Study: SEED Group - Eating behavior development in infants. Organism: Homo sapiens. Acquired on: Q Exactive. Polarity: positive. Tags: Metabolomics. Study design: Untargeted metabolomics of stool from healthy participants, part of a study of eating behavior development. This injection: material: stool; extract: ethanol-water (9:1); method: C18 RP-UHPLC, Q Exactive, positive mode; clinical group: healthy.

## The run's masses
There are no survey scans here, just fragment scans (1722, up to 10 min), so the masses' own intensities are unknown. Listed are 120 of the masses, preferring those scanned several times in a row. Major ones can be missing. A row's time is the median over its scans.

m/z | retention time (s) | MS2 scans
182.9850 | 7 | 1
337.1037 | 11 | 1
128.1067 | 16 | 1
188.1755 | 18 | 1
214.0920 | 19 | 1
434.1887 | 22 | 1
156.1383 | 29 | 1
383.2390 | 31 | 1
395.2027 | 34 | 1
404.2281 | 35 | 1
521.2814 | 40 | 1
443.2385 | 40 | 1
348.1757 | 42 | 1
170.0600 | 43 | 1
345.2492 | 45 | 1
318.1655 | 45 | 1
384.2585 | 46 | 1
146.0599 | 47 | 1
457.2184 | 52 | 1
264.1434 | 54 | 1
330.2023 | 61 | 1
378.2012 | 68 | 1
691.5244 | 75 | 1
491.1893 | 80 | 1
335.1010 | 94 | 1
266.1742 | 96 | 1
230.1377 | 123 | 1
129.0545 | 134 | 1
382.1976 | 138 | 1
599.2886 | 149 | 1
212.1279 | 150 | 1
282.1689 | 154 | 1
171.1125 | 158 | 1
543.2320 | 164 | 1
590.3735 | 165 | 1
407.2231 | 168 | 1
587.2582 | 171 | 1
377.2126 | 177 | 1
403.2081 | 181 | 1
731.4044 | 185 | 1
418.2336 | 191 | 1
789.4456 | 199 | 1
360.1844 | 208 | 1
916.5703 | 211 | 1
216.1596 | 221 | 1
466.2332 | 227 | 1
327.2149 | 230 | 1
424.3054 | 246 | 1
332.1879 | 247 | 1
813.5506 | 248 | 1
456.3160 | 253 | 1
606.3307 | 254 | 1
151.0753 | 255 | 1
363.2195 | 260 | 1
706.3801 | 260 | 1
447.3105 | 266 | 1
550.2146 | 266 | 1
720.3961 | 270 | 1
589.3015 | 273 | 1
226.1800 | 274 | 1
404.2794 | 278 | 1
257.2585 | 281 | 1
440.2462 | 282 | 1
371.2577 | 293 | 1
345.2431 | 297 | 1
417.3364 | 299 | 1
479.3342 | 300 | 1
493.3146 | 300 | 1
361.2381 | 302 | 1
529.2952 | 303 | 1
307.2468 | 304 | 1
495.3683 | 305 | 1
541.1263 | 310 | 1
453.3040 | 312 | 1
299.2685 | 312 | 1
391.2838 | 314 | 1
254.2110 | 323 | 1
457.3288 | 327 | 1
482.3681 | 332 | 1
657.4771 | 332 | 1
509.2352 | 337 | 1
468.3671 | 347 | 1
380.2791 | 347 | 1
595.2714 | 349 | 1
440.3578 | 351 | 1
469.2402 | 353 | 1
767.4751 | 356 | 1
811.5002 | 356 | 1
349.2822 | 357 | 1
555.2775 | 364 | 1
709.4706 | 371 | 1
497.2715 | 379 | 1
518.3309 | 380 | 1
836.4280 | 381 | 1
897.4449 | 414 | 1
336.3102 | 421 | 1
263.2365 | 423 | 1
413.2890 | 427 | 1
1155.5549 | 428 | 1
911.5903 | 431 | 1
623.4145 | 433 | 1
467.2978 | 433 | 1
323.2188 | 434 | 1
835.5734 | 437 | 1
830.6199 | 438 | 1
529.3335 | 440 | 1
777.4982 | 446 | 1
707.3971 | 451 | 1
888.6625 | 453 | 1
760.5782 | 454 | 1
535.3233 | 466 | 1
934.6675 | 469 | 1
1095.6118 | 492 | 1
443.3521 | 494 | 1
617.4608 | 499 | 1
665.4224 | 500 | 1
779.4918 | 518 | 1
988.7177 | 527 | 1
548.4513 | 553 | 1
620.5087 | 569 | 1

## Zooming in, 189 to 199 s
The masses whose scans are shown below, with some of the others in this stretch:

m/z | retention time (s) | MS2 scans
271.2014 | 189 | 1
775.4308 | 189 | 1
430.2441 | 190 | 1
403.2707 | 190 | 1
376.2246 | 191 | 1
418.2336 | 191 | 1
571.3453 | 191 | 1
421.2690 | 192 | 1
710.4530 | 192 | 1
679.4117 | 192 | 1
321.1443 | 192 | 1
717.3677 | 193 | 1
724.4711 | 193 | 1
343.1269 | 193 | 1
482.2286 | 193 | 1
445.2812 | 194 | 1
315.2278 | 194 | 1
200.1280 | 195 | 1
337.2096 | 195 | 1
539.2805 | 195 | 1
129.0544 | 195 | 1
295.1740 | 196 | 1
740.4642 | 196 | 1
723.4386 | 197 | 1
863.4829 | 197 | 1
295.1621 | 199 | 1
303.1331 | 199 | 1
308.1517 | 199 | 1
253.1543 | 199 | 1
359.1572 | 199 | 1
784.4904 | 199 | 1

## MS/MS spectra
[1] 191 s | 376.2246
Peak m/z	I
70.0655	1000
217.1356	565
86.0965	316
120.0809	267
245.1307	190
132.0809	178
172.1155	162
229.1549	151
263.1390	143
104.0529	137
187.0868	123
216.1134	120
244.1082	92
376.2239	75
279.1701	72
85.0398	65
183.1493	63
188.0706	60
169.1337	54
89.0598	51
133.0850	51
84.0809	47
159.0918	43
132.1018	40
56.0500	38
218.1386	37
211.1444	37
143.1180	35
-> Ion C20H30N3O4+, likely [M+H]+ of C20H29N3O4; structure open. Confidence 0.74.
Annotated peaks:
  70.0655: C4H8N+
  84.0809: C5H10N+
  85.0398: C3H5N2O+
  86.0965: C5H12N+
  120.0809: C8H10N+
  132.0809: C9H10N+
  132.1018: C6H14NO2+
  159.0918: C10H11N2+
  169.1337: C9H17N2O+
  183.1493: C10H19N2O+
  187.0868: C11H11N2O+
  188.0706: C11H10NO2+
  216.1134: C12H14N3O+
  229.1549: C11H21N2O3+
  244.1082: C13H14N3O2+
  263.1390: C14H19N2O3+
  279.1701: C15H23N2O3+ (loss of C5H7NO)
  376.2239: C20H30N3O4+ (precursor)

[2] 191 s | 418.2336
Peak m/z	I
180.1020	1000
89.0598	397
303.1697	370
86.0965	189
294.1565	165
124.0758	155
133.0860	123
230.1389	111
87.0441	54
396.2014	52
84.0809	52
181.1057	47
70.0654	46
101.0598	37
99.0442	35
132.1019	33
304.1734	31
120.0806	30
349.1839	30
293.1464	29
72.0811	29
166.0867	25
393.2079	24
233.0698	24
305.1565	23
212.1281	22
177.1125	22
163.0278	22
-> Tentative composition C22H32N3O5+. Another ion of the same compound would help confirm this. Confidence 0.71.
Annotated peaks:
  70.0654: C4H8N+
  84.0809: C5H10N+
  86.0965: C5H12N+
  87.0441: C4H7O2+
  124.0758: C7H10NO+
  180.1020: C10H14NO2+
  230.1389: C11H20NO4+
  294.1565: C15H22N2O4+•
  303.1697: C17H23N2O3+

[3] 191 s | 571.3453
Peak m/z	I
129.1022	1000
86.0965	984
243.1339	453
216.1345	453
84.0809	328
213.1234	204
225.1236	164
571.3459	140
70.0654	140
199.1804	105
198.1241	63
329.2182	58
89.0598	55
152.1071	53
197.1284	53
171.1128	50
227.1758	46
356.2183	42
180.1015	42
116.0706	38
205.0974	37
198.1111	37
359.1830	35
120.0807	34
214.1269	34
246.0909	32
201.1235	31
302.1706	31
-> Ion C26H47N6O8+, likely [M+H]+ of C26H46N6O8; structure open. Confidence 0.76.
Annotated peaks:
  70.0654: C4H8N+
  84.0809: C5H10N+
  86.0965: C5H12N+
  89.0598: C4H9O2+
  129.1022: C6H13N2O+
  152.1071: C9H14NO+
  171.1128: C8H15N2O2+
  180.1015: C10H14NO2+
  197.1284: C10H17N2O2+
  198.1241: C9H16N3O2+
  199.1804: C11H23N2O+
  213.1234: C10H17N2O3+
  216.1345: C9H18N3O3+
  225.1236: C11H17N2O3+
  227.1758: C12H23N2O2+
  243.1339: C11H19N2O4+
  329.2182: C15H29N4O4+
  356.2183: C17H30N3O5+
  571.3459: C26H47N6O8+ (precursor)

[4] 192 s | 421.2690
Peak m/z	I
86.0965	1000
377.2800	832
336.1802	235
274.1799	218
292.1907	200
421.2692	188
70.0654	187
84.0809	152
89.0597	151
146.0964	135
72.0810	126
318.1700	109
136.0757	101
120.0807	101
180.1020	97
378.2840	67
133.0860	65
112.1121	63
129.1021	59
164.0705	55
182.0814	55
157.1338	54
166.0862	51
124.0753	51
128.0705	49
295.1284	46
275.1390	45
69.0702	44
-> Tentative composition C23H37N2O5+. Confidence 0.55.
Annotated peaks:
  69.0702: C5H9+
  70.0654: C4H8N+
  72.0810: C4H10N+
  84.0809: C5H10N+
  86.0965: C5H12N+
  112.1121: C7H14N+
  120.0807: C8H10N+
  124.0753: C7H10NO+
  128.0705: C6H10NO2+
  129.1021: C6H13N2O+
  136.0757: C8H10NO+
  146.0964: C10H12N+
  157.1338: C8H17N2O+
  164.0705: C9H10NO2+
  166.0862: C9H12NO2+
  180.1020: C10H14NO2+
  182.0814: C9H12NO3+
  274.1799: C17H24NO2+
  275.1390: C15H19N2O3+
  292.1907: C17H26NO3+
  295.1284: C14H19N2O5+
  318.1700: C18H24NO4+
  336.1802: C18H26NO5+ (loss of C5H11N)
  377.2800: C22H37N2O3+ (loss of CO2)
  421.2692: C23H37N2O5+ (precursor)

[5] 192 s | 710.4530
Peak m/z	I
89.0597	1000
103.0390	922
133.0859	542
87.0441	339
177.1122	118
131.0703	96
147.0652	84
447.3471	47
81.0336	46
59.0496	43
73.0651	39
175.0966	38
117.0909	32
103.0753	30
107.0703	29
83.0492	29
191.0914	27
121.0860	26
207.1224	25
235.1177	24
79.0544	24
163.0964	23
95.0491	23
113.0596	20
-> Ion C31H68NO16+, likely [M+NH4]+ of C31H64O16; structure open. Confidence 0.80. Likely class: Organooxygen compounds.
Structure candidates for C31H64O16 [M+NH4]+, most likely first:
  COCCOCCOCCOCCOCCOCCOCCOCCOCCOCCOCCOCCOCCOCCOCCO, p=0.15
  OCCOCCOCCOCCOCCOCCOCCCOCCOCCOCCOCCOCCOCCOCCOCCO (in silico), p=0.03
  CC(COCCOCCOCCOCCOCCOCCOCCO)OCCOCCOCCOCCOCCOCCOCCO (in silico), p=0.03
  OCCOCCOCCOCCOCCOCCOCCOCCCOCCOCCOCCOCCOCCOCCOCCO (in silico), p=0.03
  something else, p=0.76
Annotated peaks:
  59.0496: C3H7O+
  81.0336: C5H5O+
  87.0441: C4H7O2+
  89.0597: C4H9O2+
  103.0390: C4H7O3+
  131.0703: C6H11O3+
  147.0652: C6H11O4+
  177.1122: C8H17O4+

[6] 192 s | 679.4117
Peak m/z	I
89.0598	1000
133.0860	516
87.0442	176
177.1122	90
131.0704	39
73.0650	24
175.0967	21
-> [M+H]+ of C30H62O16, probably HO-PEG15-OH, OCCOCCOCCOCCOCCOCCOCCOCCOCCOCCOCCOCCOCCOCCOCCO. Confidence 0.86. Likely class: Organooxygen compounds.
Structure candidates for C30H62O16 [M+H]+, most likely first:
  HO-PEG15-OH, OCCOCCOCCOCCOCCOCCOCCOCCOCCOCCOCCOCCOCCOCCOCCO, p=0.86
  something else, p=0.14
Annotated peaks:
  87.0442: C4H7O2+
  89.0598: C4H9O2+ from *CCOCCO
  177.1122: C8H17O4+ from *CCOCCOCCOCCO

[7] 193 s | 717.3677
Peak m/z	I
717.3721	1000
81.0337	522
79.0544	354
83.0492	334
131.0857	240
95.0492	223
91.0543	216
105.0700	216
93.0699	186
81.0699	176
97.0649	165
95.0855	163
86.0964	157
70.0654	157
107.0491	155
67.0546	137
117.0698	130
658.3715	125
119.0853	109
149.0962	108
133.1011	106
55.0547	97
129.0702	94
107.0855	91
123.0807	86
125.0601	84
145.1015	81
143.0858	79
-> Elutes with scan 6, and together they fit one molecule, C30H62O16, as [M+H]+ there and [M+K]+ here. From this scan alone: Small ions: 149.0962 C10H13O+, 145.1015 C11H13+, 143.0858 C11H11+, 131.0857 C10H11+, 129.0702 C10H9+, 125.0601 C7H9O2+, 123.0807 C8H11O+, 119.0853 C9H11+, 117.0698 C9H9+, 107.0855 C8H11+, 107.0491 C7H7O+, 105.0700 C8H9+, 97.0649 C6H9O+, 95.0855 C7H11+, 95.0492 C6H7O+, 93.0699 C7H9+, 91.0543 C7H7+, 86.0964 C5H12N+, 83.0492 C5H7O+, 81.0699 C6H9+, 81.0337 C5H5O+, 79.0544 C6H7+, 70.0654 C4H8N+, 67.0546 C5H7+, 55.0547 C4H7+. Often a marker: 91.0543 (benzyl or tropylium), 86.0964 (leucine or isoleucine immonium), 70.0654 (proline immonium); isomers are possible.

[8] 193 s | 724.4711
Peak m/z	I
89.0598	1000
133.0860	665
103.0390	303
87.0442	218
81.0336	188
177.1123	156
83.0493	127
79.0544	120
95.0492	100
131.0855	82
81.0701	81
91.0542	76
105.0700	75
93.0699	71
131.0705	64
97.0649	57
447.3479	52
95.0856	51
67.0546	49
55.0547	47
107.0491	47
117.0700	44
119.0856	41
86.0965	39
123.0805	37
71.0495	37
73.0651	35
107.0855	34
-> Tentative composition C32H70NO16+. Confidence 0.51.
Structure candidates for C32H66O16 [M+NH4]+, most likely first:
  OCCOCCOCCOCCOCCOCCOCCOCCCCOCCOCCOCCOCCOCCOCCOCCO (in silico), p=0.08
  CCOCCOCCOCCOCCOCCOCCOCCOCCOCCOCCOCCOCCOCCOCCOCCO, p=0.07
  something else, p=0.85
Annotated peaks:
  55.0547: C4H7+
  67.0546: C5H7+
  79.0544: C6H7+
  81.0336: C5H5O+
  81.0701: C6H9+
  83.0493: C5H7O+
  87.0442: C4H7O2+
  89.0598: C4H9O2+
  91.0542: C7H7+
  93.0699: C7H9+
  95.0492: C6H7O+
  95.0856: C7H11+
  97.0649: C6H9O+
  103.0390: C4H7O3+
  105.0700: C8H9+
  107.0491: C7H7O+
  117.0700: C9H9+
  119.0856: C9H11+
  131.0705: C6H11O3+
  131.0855: C10H11+
  177.1123: C8H17O4+

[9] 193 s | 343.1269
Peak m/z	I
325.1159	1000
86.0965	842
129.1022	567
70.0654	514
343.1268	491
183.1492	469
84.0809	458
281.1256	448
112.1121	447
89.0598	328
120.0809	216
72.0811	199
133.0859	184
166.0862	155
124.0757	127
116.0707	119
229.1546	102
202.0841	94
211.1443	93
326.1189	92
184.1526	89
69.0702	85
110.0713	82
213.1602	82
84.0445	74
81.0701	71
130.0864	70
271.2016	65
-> Tentative composition C16H20N2NaO5+. Confidence 0.57.
Annotated peaks:
  69.0702: C5H9+
  70.0654: C4H8N+
  72.0811: C4H10N+
  81.0701: C6H9+
  84.0445: C4H6NO+
  84.0809: C5H10N+
  86.0965: C5H12N+
  89.0598: C4H9O2+
  112.1121: C7H14N+
  116.0707: C5H10NO2+
  120.0809: C8H10N+
  124.0757: C7H10NO+
  129.1022: C6H13N2O+
  130.0864: C6H12NO2+
  166.0862: C9H12NO2+
  202.0841: C10H13NNaO2+
  281.1256: C15H18N2NaO2+ (loss of CH2O3)
  325.1159: C16H18N2NaO4+ (loss of H2O)
  343.1268: C16H20N2NaO5+ (precursor)

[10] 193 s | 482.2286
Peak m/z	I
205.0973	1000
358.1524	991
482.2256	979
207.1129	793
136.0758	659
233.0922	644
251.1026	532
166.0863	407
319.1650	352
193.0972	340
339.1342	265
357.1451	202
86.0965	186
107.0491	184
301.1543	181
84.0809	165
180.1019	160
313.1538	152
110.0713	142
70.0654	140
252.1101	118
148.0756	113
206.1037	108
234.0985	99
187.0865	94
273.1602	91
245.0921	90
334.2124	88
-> Small ions: 136.0758 C8H10NO+, 110.0713 C5H8N3+, 107.0491 C7H7O+, 86.0965 C5H12N+, 84.0809 C5H10N+, 70.0654 C4H8N+. Often a marker: 136.0758 (tyrosine immonium), 86.0965 (leucine or isoleucine immonium), 84.0809 (lysine or pipecolate immonium); isomers are possible. Ranked ion formulas (unconfirmed): C26H32N3O6+, score 0.26.

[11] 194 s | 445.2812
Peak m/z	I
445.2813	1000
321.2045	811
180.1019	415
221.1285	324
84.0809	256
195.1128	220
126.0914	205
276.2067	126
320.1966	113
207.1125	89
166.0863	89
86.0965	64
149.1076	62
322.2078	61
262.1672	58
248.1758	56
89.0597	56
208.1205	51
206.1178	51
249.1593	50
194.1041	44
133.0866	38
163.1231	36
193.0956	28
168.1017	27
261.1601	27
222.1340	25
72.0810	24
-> Small ions: 149.1076 C9H13N2+, 126.0914 C7H12NO+, 89.0597 C4H9O2+, 86.0965 C5H12N+, 84.0809 C5H10N+. Often a marker: 84.0809 (lysine or pipecolate immonium); isomers are possible. Ranked ion formulas (unconfirmed): C24H37N4O4+, score 0.10.

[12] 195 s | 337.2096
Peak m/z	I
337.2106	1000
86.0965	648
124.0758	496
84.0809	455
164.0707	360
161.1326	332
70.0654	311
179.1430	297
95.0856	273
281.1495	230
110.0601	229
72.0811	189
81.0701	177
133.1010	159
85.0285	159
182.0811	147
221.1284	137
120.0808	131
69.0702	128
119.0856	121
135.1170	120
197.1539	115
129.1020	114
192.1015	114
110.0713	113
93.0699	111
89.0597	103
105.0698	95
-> Tentative composition C16H30N2NaO4+. Another ion of the same compound would help confirm this. Confidence 0.81.
Annotated peaks:
  69.0702: C5H9+
  70.0654: C4H8N+
  72.0811: C4H10N+
  81.0701: C6H9+
  84.0809: C5H10N+
  85.0285: C4H5O2+
  86.0965: C5H12N+
  93.0699: C7H9+
  95.0856: C7H11+
  105.0698: C8H9+
  110.0601: C6H8NO+
  119.0856: C9H11+
  120.0808: C8H10N+
  124.0758: C7H10NO+
  129.1020: C6H13N2O+
  135.1170: C10H15+
  161.1326: C12H17+
  164.0707: C9H10NO2+
  179.1430: C12H19O+
  182.0811: C9H12NO3+
  197.1539: C12H21O2+
  337.2106: C16H30N2NaO4+ (precursor)

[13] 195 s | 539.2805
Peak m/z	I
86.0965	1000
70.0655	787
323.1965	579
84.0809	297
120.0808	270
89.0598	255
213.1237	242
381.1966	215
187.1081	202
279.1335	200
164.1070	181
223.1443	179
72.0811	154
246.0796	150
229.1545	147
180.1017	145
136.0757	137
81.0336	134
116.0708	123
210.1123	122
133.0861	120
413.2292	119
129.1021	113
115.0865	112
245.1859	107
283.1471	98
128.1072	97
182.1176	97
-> Small ions: 164.1070 C10H14NO+, 136.0757 C8H10NO+, 129.1021 C6H13N2O+, 128.1072 C7H14NO+, 120.0808 C8H10N+, 116.0708 C5H10NO2+, 115.0865 C5H11N2O+, 89.0598 C4H9O2+, 86.0965 C5H12N+, 84.0809 C5H10N+, 81.0336 C5H5O+, 72.0811 C4H10N+, 70.0655 C4H8N+. Often a marker: 120.0808 (phenylalanine immonium), 89.0598 (polyethylene glycol unit), 86.0965 (leucine or isoleucine immonium); isomers are possible.

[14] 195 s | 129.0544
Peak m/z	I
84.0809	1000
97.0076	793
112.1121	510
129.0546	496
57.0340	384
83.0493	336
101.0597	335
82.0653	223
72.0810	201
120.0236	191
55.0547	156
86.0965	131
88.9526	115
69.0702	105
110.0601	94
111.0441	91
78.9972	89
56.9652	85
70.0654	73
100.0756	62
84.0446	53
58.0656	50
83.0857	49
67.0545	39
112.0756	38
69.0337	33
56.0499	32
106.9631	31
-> Mass differences fit CO to 101.0597, CH2O2 to 83.0493, C2H2O3 to 55.0547. Small ions: 111.0441 C6H7O2+, 101.0597 C5H9O2+, 84.0446 C4H6NO+, 83.0493 C5H7O+, 69.0702 C5H9+, 57.0340 C3H5O+, 55.0547 C4H7+.

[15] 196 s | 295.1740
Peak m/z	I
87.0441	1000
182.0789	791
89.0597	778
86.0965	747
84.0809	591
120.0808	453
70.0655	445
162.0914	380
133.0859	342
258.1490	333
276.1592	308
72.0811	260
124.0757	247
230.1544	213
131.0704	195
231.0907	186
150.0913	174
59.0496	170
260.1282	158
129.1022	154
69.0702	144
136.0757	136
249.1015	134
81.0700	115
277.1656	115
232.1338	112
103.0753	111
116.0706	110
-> Small ions: 131.0704 C6H11O3+, 129.1022 C6H13N2O+, 124.0757 C7H10NO+, 116.0706 C5H10NO2+, 103.0753 C5H11O2+, 89.0597 C4H9O2+, 87.0441 C4H7O2+, 86.0965 C5H12N+, 84.0809 C5H10N+, 81.0700 C6H9+, 72.0811 C4H10N+, 70.0655 C4H8N+, 69.0702 C5H9+, 59.0496 C3H7O+. Often a marker: 89.0597 (polyethylene glycol unit), 86.0965 (leucine or isoleucine immonium), 84.0809 (lysine or pipecolate immonium); isomers are possible.

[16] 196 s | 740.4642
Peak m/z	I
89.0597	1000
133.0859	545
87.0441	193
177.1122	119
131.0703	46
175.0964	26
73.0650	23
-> [M+NH4]+ of C32H66O17, probably HO-PEG16-OH, OCCOCCOCCOCCOCCOCCOCCOCCOCCOCCOCCOCCOCCOCCOCCOCCO. Confidence 0.84. Likely class: Organooxygen compounds.
Structure candidates for C32H66O17 [M+NH4]+, most likely first:
  HO-PEG16-OH, OCCOCCOCCOCCOCCOCCOCCOCCOCCOCCOCCOCCOCCOCCOCCOCCO, p=0.84
  something else, p=0.16
Annotated peaks:
  87.0441: C4H7O2+
  89.0597: C4H9O2+ from *CCOCCO
  131.0703: C6H11O3+
  177.1122: C8H17O4+ from *CCOCCOCCOCCO

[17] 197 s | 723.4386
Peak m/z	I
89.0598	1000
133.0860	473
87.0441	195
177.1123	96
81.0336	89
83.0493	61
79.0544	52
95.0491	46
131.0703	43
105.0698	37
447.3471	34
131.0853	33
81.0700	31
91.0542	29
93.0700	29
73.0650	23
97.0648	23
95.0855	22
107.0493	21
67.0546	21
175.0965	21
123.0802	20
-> Comes out with scan 16, and the two masses fit one molecule, C32H66O17, as [M+NH4]+ there and [M+H]+ here. [M+H]+ of C32H66O17, probably HO-PEG16-OH, OCCOCCOCCOCCOCCOCCOCCOCCOCCOCCOCCOCCOCCOCCOCCOCCO. Confidence 0.79. Likely class: Organooxygen compounds. This scan alone may not settle the call.
Structure candidates for C32H66O17 [M+H]+, most likely first:
  HO-PEG16-OH, OCCOCCOCCOCCOCCOCCOCCOCCOCCOCCOCCOCCOCCOCCOCCOCCO, p=0.79
  something else, p=0.21
Annotated peaks:
  79.0544: C6H7+
  81.0336: C5H5O+
  83.0493: C5H7O+
  87.0441: C4H7O2+
  89.0598: C4H9O2+ from *CCOCCO
  95.0491: C6H7O+
  131.0703: C6H11O3+
  177.1123: C8H17O4+ from *CCOCCOCCOCCO

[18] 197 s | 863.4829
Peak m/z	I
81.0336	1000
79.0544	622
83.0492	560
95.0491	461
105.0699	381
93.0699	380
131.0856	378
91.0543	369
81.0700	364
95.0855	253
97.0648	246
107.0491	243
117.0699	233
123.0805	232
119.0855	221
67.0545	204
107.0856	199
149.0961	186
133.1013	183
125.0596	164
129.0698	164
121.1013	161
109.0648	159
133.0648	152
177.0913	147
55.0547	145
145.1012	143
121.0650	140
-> Tentative composition C38H72N4NaO16+. Another ion of the same compound would help confirm this. Confidence 0.59.
Annotated peaks:
  55.0547: C4H7+
  67.0545: C5H7+
  79.0544: C6H7+
  81.0336: C5H5O+
  81.0700: C6H9+
  83.0492: C5H7O+
  91.0543: C7H7+
  93.0699: C7H9+
  95.0491: C6H7O+
  95.0855: C7H11+
  97.0648: C6H9O+
  105.0699: C8H9+
  107.0491: C7H7O+
  107.0856: C8H11+
  109.0648: C7H9O+
  117.0699: C9H9+
  119.0855: C9H11+
  121.0650: C8H9O+
  121.1013: C9H13+
  123.0805: C8H11O+
  125.0596: C7H9O2+
  129.0698: C10H9+
  131.0856: C10H11+
  133.0648: C9H9O+
  145.1012: C11H13+
  149.0961: C10H13O+
  177.0913: C11H13O2+

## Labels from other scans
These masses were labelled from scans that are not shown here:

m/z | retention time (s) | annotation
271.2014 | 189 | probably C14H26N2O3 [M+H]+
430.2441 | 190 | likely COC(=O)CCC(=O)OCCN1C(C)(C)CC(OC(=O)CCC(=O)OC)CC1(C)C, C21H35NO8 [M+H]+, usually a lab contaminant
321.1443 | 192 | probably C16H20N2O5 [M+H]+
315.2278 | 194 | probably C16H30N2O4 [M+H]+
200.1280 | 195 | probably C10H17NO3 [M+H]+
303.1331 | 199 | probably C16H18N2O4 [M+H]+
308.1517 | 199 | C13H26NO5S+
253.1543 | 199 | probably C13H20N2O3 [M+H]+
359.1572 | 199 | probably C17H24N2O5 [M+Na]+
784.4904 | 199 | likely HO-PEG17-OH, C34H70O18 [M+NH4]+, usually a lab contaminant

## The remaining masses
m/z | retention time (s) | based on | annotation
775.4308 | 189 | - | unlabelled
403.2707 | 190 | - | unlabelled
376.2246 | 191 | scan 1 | probably C20H29N3O4 [M+H]+
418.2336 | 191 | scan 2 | tentatively C22H32N3O5+
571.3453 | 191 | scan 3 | probably C26H46N6O8 [M+H]+
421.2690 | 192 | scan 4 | tentatively C23H37N2O5+
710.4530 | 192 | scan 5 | probably C31H64O16 [M+NH4]+
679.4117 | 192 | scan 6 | likely HO-PEG15-OH, C30H62O16 [M+H]+, usually a lab contaminant
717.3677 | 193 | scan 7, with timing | probably [M+K]+ of the molecule that gives 679.4117 (likely HO-PEG15-OH), usually a lab contaminant
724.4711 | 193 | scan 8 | tentatively C32H70NO16+, in a PEG-type series, so probably a contaminant
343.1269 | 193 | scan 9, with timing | probably [M+Na]+ of the molecule that gives 321.1443 (C16H20N2O5)
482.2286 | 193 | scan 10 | unlabelled
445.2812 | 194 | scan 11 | unlabelled
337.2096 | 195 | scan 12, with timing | probably [M+Na]+ of the molecule that gives 315.2278 (C16H30N2O4)
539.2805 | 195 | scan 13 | unlabelled
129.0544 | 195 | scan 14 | unlabelled
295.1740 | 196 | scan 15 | unlabelled
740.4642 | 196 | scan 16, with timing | probably [M+NH4]+ of the molecule that gives 723.4386 (likely HO-PEG16-OH), usually a lab contaminant
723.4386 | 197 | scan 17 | likely HO-PEG16-OH, C32H66O17 [M+H]+, usually a lab contaminant
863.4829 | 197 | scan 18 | tentatively C38H72N4NaO16+
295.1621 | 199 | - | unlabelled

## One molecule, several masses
- At 192 s, 2 masses probably come from one molecule, likely HO-PEG15-OH (C30H62O16), usually a lab contaminant: 679.4117 [M+H]+ and 717.3677 [M+K]+.
- At 192 s, 2 masses probably come from one molecule, C16H20N2O5: 321.1443 [M+H]+ and 343.1269 [M+Na]+.
- At 194 s, 2 masses probably come from one molecule, C16H30N2O4: 315.2278 [M+H]+ and 337.2096 [M+Na]+.
- At 197 s, 2 masses probably come from one molecule, likely HO-PEG16-OH (C32H66O17), usually a lab contaminant: 723.4386 [M+H]+ and 740.4642 [M+NH4]+.